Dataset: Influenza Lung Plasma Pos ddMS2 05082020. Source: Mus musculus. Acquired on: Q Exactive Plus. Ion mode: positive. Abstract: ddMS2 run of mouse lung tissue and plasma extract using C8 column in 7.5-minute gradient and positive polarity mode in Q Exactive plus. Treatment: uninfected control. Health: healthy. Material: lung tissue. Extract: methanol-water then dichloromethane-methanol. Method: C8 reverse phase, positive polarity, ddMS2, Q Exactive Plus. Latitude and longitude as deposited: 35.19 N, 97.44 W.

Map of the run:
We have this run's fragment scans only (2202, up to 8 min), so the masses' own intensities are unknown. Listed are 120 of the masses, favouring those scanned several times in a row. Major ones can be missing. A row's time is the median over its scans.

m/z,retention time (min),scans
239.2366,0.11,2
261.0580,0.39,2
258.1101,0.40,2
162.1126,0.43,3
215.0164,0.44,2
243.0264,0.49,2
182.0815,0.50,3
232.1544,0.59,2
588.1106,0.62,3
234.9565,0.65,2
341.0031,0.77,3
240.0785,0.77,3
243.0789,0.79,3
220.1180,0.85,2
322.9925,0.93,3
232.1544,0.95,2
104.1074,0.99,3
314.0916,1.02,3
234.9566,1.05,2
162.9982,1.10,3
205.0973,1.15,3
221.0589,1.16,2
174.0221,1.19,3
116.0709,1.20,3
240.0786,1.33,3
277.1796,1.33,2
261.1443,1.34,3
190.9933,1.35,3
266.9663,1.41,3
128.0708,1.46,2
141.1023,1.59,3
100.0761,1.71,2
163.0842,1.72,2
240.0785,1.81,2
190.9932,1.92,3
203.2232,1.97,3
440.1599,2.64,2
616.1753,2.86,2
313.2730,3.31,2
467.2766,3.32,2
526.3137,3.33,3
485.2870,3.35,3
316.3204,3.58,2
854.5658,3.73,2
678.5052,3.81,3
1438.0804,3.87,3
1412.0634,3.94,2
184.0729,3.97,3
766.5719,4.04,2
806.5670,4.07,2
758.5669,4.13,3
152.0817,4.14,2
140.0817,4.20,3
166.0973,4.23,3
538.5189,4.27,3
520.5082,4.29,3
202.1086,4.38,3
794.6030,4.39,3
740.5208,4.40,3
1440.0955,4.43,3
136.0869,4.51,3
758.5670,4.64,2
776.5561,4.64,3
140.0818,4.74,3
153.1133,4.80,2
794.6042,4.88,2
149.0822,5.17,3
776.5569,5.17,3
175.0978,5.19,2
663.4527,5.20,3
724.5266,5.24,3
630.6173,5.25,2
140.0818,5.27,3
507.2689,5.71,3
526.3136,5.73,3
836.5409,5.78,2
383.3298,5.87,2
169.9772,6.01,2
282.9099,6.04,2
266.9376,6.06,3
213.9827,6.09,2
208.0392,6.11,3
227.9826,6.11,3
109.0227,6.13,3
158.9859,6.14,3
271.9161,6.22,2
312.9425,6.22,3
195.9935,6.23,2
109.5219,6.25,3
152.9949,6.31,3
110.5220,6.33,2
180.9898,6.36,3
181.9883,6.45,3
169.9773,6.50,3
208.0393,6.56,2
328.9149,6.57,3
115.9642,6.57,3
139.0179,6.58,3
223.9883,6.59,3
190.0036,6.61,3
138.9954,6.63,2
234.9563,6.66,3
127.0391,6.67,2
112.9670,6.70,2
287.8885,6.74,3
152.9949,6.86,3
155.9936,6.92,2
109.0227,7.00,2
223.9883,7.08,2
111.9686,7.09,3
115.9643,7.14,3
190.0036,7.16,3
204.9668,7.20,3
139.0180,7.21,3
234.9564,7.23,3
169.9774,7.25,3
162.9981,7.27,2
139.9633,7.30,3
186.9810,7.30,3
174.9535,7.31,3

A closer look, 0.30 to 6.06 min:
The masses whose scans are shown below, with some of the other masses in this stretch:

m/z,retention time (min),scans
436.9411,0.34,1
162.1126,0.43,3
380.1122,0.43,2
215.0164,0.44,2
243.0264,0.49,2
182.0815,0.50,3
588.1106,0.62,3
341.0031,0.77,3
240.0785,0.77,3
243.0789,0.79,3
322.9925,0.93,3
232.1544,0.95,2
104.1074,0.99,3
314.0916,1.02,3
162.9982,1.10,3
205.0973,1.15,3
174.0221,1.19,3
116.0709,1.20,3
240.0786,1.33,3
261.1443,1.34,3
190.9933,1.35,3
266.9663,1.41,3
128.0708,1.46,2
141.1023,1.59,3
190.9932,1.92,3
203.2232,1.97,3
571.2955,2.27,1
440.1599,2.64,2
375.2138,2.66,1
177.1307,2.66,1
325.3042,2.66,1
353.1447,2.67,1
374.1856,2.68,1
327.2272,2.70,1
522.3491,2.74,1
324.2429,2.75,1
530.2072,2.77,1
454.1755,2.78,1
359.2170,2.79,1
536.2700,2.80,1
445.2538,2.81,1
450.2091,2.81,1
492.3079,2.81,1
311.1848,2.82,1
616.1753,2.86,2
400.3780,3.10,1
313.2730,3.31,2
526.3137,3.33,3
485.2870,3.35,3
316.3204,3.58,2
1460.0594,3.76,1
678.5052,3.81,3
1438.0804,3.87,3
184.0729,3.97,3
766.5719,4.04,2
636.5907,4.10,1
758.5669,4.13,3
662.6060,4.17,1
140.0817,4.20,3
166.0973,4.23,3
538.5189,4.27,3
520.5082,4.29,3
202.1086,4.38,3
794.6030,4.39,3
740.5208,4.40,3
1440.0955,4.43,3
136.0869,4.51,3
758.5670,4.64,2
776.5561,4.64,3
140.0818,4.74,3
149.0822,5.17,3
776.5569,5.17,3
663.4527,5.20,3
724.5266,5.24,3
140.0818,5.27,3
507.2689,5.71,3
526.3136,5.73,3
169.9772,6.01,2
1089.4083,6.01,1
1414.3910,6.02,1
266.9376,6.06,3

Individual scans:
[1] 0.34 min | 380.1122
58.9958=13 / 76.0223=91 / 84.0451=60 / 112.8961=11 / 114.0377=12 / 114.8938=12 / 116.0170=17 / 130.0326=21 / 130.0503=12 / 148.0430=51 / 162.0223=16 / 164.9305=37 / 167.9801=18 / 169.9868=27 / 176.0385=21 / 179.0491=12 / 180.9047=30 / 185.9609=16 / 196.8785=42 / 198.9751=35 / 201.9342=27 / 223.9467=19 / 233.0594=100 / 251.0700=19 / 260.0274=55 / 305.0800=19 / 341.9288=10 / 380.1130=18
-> Ion formula probably C13H22N3O8S+. (p = 0.54).
Assigned peaks: 58.9958: C2H3S+ | 76.0223: C2H6NS+ | 84.0451: C4H6NO+ | 114.0377: C5H8NS+ | 116.0170: C4H6NOS+ | 130.0326: C5H8NOS+ | 130.0503: C5H8NO3+ | 148.0430: C5H10NO2S+ | 162.0223: C5H8NO3S+ | 176.0385: C6H10NO3S+ | 185.9609: C4N3O4S+ | 233.0594: C8H13N2O4S+ | 251.0700: C8H15N2O5S+ | 260.0274: C12H8N2O3S+• | 380.1130: C13H22N3O8S+ (precursor)

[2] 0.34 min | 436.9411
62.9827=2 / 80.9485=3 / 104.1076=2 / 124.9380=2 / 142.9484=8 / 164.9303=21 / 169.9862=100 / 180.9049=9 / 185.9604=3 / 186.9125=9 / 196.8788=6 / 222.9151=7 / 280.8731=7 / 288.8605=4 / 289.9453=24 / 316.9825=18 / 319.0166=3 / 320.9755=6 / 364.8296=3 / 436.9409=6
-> Likely inorganic or metal-containing ion. (p = 0.80)

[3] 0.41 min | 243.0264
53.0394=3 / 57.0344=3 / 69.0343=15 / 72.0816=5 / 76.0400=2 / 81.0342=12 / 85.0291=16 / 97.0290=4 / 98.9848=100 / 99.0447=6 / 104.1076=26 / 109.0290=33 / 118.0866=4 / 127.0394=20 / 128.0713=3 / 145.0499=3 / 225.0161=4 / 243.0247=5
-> The ion is C6H12O8P+. (p = 1.00). Likely class: Organooxygen compounds.
Assigned peaks: 69.0343: C4H5O+ | 81.0342: C5H5O+ | 85.0291: C4H5O2+ | 98.9848: H4O4P+ | 99.0447: C5H7O2+ | 109.0290: C6H5O2+ | 127.0394: C6H7O3+
Candidates, with the chance of each: Glucose 6-phosphate, O=P(O)(O)OCC1OC(O)C(O)C(O)C1O as [M+H-H2O]+: 0.13 | O=P1(O)OCC2OC(O)C(O)C(O)C2O1 as [M+H]+: 0.08 | something else: 0.79

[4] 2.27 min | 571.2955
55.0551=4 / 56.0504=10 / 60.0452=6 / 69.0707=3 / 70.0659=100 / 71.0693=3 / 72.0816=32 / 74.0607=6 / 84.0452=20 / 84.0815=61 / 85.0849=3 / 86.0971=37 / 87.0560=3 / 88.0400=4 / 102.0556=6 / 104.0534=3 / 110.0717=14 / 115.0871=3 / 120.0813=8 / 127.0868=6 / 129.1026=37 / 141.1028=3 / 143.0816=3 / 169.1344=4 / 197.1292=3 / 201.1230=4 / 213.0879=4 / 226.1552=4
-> By mass alone: 120.0813 C8H10N+, 110.0717 C5H8N3+, 102.0556 C4H8NO2+, 86.0971 C5H12N+, 84.0815 C5H10N+, 84.0452 C4H6NO+, 74.0607 C3H8NO+, 72.0816 C4H10N+, 70.0659 C4H8N+, 60.0452 C2H6NO+, 56.0504 C3H6N+. Commonly read as 86.0971 (leucine or isoleucine immonium), 84.0815 (lysine or pipecolate immonium), 84.0452 (glutamate or glutamine fragment), though other structures fit.

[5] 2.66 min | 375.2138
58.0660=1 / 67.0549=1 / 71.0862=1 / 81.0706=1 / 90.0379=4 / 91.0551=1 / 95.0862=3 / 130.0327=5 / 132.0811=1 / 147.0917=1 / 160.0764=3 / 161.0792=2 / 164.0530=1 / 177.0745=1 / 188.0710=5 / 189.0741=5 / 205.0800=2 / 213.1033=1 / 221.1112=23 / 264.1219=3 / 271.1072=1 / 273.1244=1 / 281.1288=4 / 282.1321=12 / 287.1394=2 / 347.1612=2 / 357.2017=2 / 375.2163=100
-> The ion is C20H32NaO5+. Another ion of the same compound would help confirm this.

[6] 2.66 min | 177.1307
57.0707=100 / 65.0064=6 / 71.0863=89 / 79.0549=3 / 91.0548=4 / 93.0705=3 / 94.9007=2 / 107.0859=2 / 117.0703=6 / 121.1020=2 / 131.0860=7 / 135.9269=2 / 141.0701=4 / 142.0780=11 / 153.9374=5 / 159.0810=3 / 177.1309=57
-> Ion C9H21OS+, likely [M+H]+ of C9H20OS; structure open. (p = 0.90).
Assigned peaks: 57.0707: C4H9+ | 65.0064: CH5OS+ | 71.0863: C5H11+ | 177.1309: C9H21OS+ (precursor)

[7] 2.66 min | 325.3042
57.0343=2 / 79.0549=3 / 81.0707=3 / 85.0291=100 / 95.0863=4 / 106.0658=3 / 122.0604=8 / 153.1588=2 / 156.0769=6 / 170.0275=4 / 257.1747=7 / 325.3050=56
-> By mass alone: 85.0291 C4H5O2+.

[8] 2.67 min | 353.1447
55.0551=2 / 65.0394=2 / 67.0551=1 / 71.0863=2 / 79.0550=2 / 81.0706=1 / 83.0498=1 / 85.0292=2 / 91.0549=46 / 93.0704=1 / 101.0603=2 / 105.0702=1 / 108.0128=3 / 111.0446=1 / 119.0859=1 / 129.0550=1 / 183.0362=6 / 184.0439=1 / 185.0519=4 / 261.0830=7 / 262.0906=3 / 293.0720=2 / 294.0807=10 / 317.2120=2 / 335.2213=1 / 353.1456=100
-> The ion is C25H22P+.

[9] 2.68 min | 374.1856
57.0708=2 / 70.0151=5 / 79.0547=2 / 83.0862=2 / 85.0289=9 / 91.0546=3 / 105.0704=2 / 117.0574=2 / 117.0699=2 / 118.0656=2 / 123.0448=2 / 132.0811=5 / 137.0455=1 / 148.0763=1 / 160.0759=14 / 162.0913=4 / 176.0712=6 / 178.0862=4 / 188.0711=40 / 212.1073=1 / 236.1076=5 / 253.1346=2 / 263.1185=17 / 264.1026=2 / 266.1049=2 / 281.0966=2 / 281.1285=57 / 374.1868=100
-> Ion C23H24N3O2+, likely [M+H]+ of C23H23N3O2; structure open. (p = 0.96).
Assigned peaks: 85.0289: C4H5O2+ | 91.0546: C7H7+ | 132.0811: C9H10N+ | 160.0759: C10H10NO+ | 162.0913: C10H12NO+ | 176.0712: C10H10NO2+ | 178.0862: C10H12NO2+ | 188.0711: C11H10NO2+ | 236.1076: C16H14NO+ | 263.1185: C17H15N2O+ | 374.1868: C23H24N3O2+ (precursor)
Candidates for C23H23N3O2 [M+H]+, with the chance of each: CC1=C(C(=O)Nc2ccccc2)C(c2cccc(N)c2)C2=C(CCCC2=O)N1 (in silico): 0.07 | CC1=C(C(=O)Nc2ccccc2)C(c2ccc(N)cc2)C2=C(CCCC2=O)N1 (in silico): 0.03 | something else: 0.90

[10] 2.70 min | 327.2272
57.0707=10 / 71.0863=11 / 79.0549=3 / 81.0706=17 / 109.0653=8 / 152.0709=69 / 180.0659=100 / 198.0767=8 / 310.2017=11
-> Ion C17H31N2O4+, likely [M+NH4]+ of C17H27NO4; structure open. (p = 0.85).
Assigned peaks: 57.0707: C4H9+ | 71.0863: C5H11+ | 81.0706: C6H9+ | 109.0653: C7H9O+ | 152.0709: C8H10NO2+ | 198.0767: C9H12NO4+ | 310.2017: C17H28NO4+

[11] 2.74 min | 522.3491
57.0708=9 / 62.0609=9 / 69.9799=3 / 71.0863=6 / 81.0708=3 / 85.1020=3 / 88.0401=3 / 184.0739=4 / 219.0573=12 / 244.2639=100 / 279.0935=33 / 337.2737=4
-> By mass alone: 71.0863 C5H11+, 62.0609 C2H8NO+, 57.0708 C4H9+.

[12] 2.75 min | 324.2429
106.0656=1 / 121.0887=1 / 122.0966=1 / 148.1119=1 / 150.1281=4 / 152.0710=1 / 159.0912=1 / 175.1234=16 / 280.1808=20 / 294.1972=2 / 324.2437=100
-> The ion is C21H30N3+. (p = 0.91).
Assigned peaks: 122.0966: C8H12N+ | 148.1119: C10H14N+ | 150.1281: C10H16N+ | 175.1234: C11H15N2+ | 294.1972: C19H24N3+ | 324.2437: C21H30N3+ (precursor)

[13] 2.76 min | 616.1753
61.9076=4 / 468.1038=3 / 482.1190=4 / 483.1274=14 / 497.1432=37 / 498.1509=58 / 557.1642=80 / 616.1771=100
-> Tentative formulas, best first: C40H26NO6+, score 0.08.

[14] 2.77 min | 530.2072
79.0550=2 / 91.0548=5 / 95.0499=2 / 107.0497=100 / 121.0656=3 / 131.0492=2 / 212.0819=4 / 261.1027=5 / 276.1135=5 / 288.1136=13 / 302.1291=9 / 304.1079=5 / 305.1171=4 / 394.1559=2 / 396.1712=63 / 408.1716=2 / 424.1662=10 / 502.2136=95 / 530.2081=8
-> By mass alone: 107.0497 C7H7O+. Tentative formulas, best first: C33H28N3O4+, score 0.13.

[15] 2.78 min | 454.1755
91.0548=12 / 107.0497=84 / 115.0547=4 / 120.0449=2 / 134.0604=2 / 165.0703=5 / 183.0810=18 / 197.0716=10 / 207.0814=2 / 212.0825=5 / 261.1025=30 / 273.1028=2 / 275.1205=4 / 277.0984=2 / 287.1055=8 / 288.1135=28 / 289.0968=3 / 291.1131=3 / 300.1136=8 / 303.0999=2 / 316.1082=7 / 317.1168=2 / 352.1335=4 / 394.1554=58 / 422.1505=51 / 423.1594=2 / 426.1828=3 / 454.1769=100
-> Ion C27H24N3O4+, likely [M+H]+ of C27H23N3O4; structure open. (p = 0.82).
Assigned peaks: 91.0548: C7H7+ | 107.0497: C7H7O+ | 115.0547: C9H7+ | 165.0703: C13H9+ | 183.0810: C13H11O+ | 197.0716: C12H9N2O+ | 212.0825: C12H10N3O+ | 261.1025: C17H13N2O+ | 275.1205: C18H15N2O+ | 288.1135: C18H14N3O+ | 300.1136: C19H14N3O+ | 316.1082: C19H14N3O2+ | 352.1335: C24H18NO2+ | 394.1554: C25H20N3O2+ | 422.1505: C26H20N3O3+ | 426.1828: C26H24N3O3+ | 454.1769: C27H24N3O4+ (precursor)
Candidates for C27H23N3O4 [M+H]+, with the chance of each: COC1(Cc2ccc(O)cc2)N=C2C(Cc3ccccc3)=NC(c3ccc(O)cc3)=CN2C1=O (in silico): 0.20 | something else: 0.80

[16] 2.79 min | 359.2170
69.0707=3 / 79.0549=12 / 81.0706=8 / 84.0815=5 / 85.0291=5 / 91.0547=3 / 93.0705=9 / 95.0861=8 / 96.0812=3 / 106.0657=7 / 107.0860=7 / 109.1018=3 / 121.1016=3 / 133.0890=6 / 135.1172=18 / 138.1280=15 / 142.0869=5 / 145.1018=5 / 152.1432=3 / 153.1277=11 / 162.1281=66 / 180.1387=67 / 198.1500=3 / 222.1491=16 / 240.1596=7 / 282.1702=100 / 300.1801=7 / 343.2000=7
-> Ion C17H31N2O6+, likely [M+NH4]+ of C17H27NO6; structure open. (p = 0.73).
Assigned peaks: 79.0549: C6H7+ | 81.0706: C6H9+ | 84.0815: C5H10N+ | 85.0291: C4H5O2+ | 93.0705: C7H9+ | 95.0861: C7H11+ | 106.0657: C7H8N+ | 107.0860: C8H11+ | 135.1172: C10H15+ | 138.1280: C9H16N+ | 142.0869: C7H12NO2+ | 145.1018: C11H13+ | 153.1277: C10H17O+ | 162.1281: C11H16N+ | 180.1387: C11H18NO+ | 222.1491: C13H20NO2+ | 240.1596: C13H22NO3+ | 282.1702: C15H24NO4+

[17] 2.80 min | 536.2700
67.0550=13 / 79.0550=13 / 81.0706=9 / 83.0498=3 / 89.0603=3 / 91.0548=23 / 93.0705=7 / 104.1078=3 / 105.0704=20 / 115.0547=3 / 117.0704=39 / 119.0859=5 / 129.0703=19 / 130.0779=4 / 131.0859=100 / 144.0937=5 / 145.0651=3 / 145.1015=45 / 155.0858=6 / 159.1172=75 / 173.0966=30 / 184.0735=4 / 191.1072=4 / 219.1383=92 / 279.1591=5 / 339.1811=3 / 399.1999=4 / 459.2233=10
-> Ion C24H42NO12+, likely [M+NH4]+ of C24H38O12; structure open. (p = 0.75).
Assigned peaks: 67.0550: C5H7+ | 79.0550: C6H7+ | 81.0706: C6H9+ | 91.0548: C7H7+ | 93.0705: C7H9+ | 105.0704: C8H9+ | 117.0704: C9H9+ | 119.0859: C9H11+ | 129.0703: C10H9+ | 131.0859: C10H11+ | 145.1015: C11H13+ | 155.0858: C12H11+ | 159.1172: C12H15+ | 173.0966: C12H13O+ | 191.1072: C12H15O2+ | 219.1383: C14H19O2+ | 459.2233: C22H35O10+

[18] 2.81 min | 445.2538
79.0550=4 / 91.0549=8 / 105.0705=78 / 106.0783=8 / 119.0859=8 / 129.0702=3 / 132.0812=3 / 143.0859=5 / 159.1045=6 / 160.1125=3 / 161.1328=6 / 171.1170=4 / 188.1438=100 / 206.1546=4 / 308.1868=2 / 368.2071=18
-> By mass alone: 161.1328 C12H17+, 143.0859 C11H11+, 119.0859 C9H11+, 105.0705 C8H9+, 91.0549 C7H7+. Tentative formulas, best first: C21H37N2O8+, score 0.41.

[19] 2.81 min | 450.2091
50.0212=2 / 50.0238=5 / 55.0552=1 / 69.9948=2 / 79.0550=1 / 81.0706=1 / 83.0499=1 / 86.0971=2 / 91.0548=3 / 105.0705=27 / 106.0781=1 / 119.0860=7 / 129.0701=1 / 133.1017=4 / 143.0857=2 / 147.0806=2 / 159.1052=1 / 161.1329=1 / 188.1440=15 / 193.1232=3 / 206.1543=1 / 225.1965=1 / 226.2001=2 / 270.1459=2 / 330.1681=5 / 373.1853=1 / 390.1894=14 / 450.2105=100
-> Losses from the precursor: C2H4O2 to 390.1894. Tentative formulas, best first: C27H32NO3S+, score 0.57. Top candidate: [M+H]+ of C27H31NO3S. Assuming C27H32NO3S+: assigned product ions: 390.1894 C25H28NOS+, 373.1853 C22H29O3S+, 206.1543 C13H20NO+, 193.1232 C12H17O2+, 188.1440 C13H18N+, 161.1329 C12H17+, 147.0806 C10H11O+, 143.0857 C11H11+, 133.1017 C10H13+, 129.0701 C10H9+, 119.0860 C9H11+, 105.0705 C8H9+, 91.0548 C7H7+, 86.0971 C5H12N+, 83.0499 C5H7O+, 81.0706 C6H9+, 79.0550 C6H7+.

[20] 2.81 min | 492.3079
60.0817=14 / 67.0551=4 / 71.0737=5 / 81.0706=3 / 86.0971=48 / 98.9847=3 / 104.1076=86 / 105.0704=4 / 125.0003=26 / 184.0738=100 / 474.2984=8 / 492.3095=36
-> Lipid: LPC 16:2 (C24H46NO7P, [M+H]+). Double-bond position and branching are not determined.
Assigned peaks: 60.0817: C3H10N+ | 86.0971: C5H12N+ | 104.1076: C5H14NO+ | 125.0003: C2H6O4P+ | 184.0738: C5H15NO4P+ | 474.2984: C24H45NO6P+ | 492.3095: C24H47NO7P+ (precursor)

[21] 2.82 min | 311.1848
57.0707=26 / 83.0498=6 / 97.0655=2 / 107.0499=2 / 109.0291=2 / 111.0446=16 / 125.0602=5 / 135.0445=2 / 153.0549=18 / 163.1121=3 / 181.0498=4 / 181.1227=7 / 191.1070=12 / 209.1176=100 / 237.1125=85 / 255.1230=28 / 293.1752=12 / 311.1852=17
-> Ion C17H27O5+, likely [M+H]+ of C17H26O5; structure open. (p = 0.90).
Assigned peaks: 57.0707: C4H9+ | 83.0498: C5H7O+ | 111.0446: C6H7O2+ | 125.0602: C7H9O2+ | 153.0549: C8H9O3+ | 181.0498: C9H9O4+ | 181.1227: C11H17O2+ | 191.1070: C12H15O2+ | 209.1176: C12H17O3+ | 237.1125: C13H17O4+ | 255.1230: C13H19O5+ | 293.1752: C17H25O4+ | 311.1852: C17H27O5+ (precursor)

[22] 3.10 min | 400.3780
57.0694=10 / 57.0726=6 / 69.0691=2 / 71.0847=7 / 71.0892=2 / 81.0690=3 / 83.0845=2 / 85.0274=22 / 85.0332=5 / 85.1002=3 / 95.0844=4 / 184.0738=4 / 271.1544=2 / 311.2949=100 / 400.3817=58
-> The ion is C24H50NO3+. A better scan would help confirm this. (p = 0.98).
Assigned peaks: 57.0694: C4H9+ | 311.2949: C20H39O2+ | 400.3817: C24H50NO3+ (precursor)

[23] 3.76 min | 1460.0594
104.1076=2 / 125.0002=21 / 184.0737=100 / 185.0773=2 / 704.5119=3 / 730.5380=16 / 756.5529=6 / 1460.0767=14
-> Probably PC 32:2, C40H76NO8P, as [2M+H]+. Another ion of the same compound would help confirm this. (p = 0.79).
Assigned peaks: 125.0002: C2H6O4P+ | 184.0737: C5H15NO4P+ | 1460.0767: C80H153N2O16P2+ (precursor)

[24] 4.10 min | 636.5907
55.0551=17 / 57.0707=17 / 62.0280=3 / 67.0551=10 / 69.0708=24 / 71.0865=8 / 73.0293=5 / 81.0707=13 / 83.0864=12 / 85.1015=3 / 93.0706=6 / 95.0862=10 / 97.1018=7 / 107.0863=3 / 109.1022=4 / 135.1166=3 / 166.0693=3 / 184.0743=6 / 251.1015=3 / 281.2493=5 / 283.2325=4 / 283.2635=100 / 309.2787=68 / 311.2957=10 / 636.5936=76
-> By mass alone: 97.1018 C7H13+, 95.0862 C7H11+, 93.0706 C7H9+, 83.0864 C6H11+, 81.0707 C6H9+, 71.0865 C5H11+, 69.0708 C5H9+, 67.0551 C5H7+, 57.0707 C4H9+, 55.0551 C4H7+.

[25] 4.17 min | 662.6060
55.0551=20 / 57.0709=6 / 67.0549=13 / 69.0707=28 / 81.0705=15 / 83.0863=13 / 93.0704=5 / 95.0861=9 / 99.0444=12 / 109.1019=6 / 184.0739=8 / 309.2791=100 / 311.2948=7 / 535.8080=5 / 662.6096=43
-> Ion C42H80NO4+, likely [M]+ of C42H80NO4; structure open. (p = 0.83).
Assigned peaks: 55.0551: C4H7+ | 57.0709: C4H9+ | 67.0549: C5H7+ | 69.0707: C5H9+ | 81.0705: C6H9+ | 83.0863: C6H11+ | 93.0704: C7H9+ | 95.0861: C7H11+ | 99.0444: C5H7O2+ | 109.1019: C8H13+ | 309.2791: C20H37O2+ | 311.2948: C20H39O2+ | 662.6096: C42H80NO4+ (precursor)
Candidates for C42H80NO4 [M]+, with the chance of each: dimethyl-bis[2-[(Z)-octadec-9-enoyl]oxyethyl]azanium, CCCCCCCCC=CCCCCCCCC(=O)OCC[N+](C)(C)CCOC(=O)CCCCCCCC=CCCCCCCCC: 0.47 | something else: 0.53

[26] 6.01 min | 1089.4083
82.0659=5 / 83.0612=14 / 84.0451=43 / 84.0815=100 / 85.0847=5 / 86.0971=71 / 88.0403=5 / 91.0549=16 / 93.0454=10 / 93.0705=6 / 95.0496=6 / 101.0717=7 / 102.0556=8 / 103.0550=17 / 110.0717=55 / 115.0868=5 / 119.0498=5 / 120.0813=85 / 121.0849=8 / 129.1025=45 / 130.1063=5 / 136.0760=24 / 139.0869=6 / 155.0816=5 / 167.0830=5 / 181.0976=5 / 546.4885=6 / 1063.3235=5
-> By mass alone: 120.0813 C8H10N+, 110.0717 C5H8N3+, 103.0550 C8H7+, 102.0556 C4H8NO2+, 101.0717 C4H9N2O+, 95.0496 C6H7O+, 93.0705 C7H9+, 93.0454 C5H5N2+, 91.0549 C7H7+, 86.0971 C5H12N+, 84.0815 C5H10N+, 84.0451 C4H6NO+, 83.0612 C4H7N2+. Commonly read as 120.0813 (phenylalanine immonium), 110.0717 (histidine immonium), 91.0549 (benzyl or tropylium), though other structures fit.

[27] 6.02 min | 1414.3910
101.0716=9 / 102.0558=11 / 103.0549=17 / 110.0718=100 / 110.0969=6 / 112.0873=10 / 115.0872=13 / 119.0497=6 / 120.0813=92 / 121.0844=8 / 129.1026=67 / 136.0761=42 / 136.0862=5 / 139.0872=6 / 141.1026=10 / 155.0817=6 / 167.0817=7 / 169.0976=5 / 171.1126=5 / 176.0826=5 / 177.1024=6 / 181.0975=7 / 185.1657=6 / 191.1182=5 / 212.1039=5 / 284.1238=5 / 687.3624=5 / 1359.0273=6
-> By mass alone: 139.0872 C7H11N2O+, 120.0813 C8H10N+, 115.0872 C5H11N2O+, 112.0873 C5H10N3+, 110.0969 C7H12N+, 110.0718 C5H8N3+, 103.0549 C8H7+, 102.0558 C4H8NO2+, 101.0716 C4H9N2O+. Commonly read as 120.0813 (phenylalanine immonium), 110.0718 (histidine immonium), though other structures fit.

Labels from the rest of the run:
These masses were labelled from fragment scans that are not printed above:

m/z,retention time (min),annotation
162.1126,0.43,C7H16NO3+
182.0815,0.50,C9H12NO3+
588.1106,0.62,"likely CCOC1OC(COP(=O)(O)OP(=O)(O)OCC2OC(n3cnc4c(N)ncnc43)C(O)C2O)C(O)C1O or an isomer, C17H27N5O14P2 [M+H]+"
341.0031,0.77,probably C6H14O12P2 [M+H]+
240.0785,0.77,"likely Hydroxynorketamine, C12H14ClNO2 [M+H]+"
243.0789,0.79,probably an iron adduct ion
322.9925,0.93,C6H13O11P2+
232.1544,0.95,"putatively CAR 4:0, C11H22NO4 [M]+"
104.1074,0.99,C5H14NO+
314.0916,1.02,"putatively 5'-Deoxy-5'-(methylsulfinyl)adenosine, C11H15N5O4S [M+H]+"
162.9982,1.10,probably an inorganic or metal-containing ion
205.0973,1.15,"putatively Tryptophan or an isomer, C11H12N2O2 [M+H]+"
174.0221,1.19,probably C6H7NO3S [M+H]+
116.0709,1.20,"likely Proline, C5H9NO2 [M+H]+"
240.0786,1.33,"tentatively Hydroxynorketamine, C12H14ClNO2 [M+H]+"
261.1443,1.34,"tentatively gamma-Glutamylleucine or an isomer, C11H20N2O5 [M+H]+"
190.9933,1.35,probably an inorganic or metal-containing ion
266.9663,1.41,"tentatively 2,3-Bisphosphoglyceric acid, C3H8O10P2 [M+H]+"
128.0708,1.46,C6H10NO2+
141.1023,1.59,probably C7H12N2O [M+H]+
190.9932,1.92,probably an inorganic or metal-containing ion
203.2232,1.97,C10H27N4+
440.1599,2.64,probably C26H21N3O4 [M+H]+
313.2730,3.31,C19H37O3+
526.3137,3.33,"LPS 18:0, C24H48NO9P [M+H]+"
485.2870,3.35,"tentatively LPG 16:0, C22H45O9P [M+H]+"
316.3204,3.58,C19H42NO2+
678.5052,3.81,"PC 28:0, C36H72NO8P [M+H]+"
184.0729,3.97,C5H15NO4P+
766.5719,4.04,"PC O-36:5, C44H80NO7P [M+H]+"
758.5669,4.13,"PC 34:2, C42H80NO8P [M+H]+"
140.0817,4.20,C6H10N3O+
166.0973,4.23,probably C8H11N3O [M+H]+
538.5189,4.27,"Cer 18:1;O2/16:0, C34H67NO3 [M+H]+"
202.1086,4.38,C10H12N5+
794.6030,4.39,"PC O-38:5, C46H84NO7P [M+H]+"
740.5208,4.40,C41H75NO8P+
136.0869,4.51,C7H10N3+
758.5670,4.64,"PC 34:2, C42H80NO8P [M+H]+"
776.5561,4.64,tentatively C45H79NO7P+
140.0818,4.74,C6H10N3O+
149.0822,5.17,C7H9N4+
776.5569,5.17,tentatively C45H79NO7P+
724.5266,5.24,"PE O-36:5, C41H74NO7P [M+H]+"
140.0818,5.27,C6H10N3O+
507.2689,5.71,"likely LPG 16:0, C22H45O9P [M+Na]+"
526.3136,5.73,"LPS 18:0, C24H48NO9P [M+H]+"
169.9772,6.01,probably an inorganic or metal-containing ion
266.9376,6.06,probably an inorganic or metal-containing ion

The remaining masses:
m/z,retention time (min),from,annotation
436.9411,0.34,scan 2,probably an inorganic or metal-containing ion
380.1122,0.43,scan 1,tentatively C13H22N3O8S+
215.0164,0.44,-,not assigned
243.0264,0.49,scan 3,C6H12O8P+
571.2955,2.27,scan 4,not assigned
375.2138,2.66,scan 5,probably C20H32NaO5+
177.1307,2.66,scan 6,probably C9H20OS [M+H]+
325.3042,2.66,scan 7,not assigned
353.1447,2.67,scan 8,probably C25H22P+
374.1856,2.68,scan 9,probably C23H23N3O2 [M+H]+
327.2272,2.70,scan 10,probably C17H27NO4 [M+NH4]+
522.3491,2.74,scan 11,not assigned
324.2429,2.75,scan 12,C21H30N3+
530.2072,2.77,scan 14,not assigned
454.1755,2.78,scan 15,probably C27H23N3O4 [M+H]+
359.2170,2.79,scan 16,probably C17H27NO6 [M+NH4]+
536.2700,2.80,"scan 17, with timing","probably C24H38O12 [M+NH4]+, though it may just be [M+2Na-H]+ of the molecule that gives 492.3079 (LPC 16:2)"
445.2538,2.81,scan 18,not assigned
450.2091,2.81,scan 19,not assigned
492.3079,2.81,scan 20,"LPC 16:2, C24H46NO7P [M+H]+"
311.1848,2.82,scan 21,probably C17H26O5 [M+H]+
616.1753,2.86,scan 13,not assigned
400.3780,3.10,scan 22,probably C24H50NO3+
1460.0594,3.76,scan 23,"likely PC 32:2, C40H76NO8P [2M+H]+"
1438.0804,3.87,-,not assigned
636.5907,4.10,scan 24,not assigned
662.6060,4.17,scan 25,probably C42H80NO4 [M]+
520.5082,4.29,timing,probably [M+H-H2O]+ of the molecule that gives 538.5189 (Cer 18:1;O2/16:0)
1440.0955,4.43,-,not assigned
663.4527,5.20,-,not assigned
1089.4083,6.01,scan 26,not assigned
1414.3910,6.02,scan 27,not assigned

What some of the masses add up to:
- At 4.27 min, 2 masses probably come from one molecule, Cer 18:1;O2/16:0 (C34H67NO3): 538.5189 [M+H]+ and 520.5082 [M+H-H2O]+.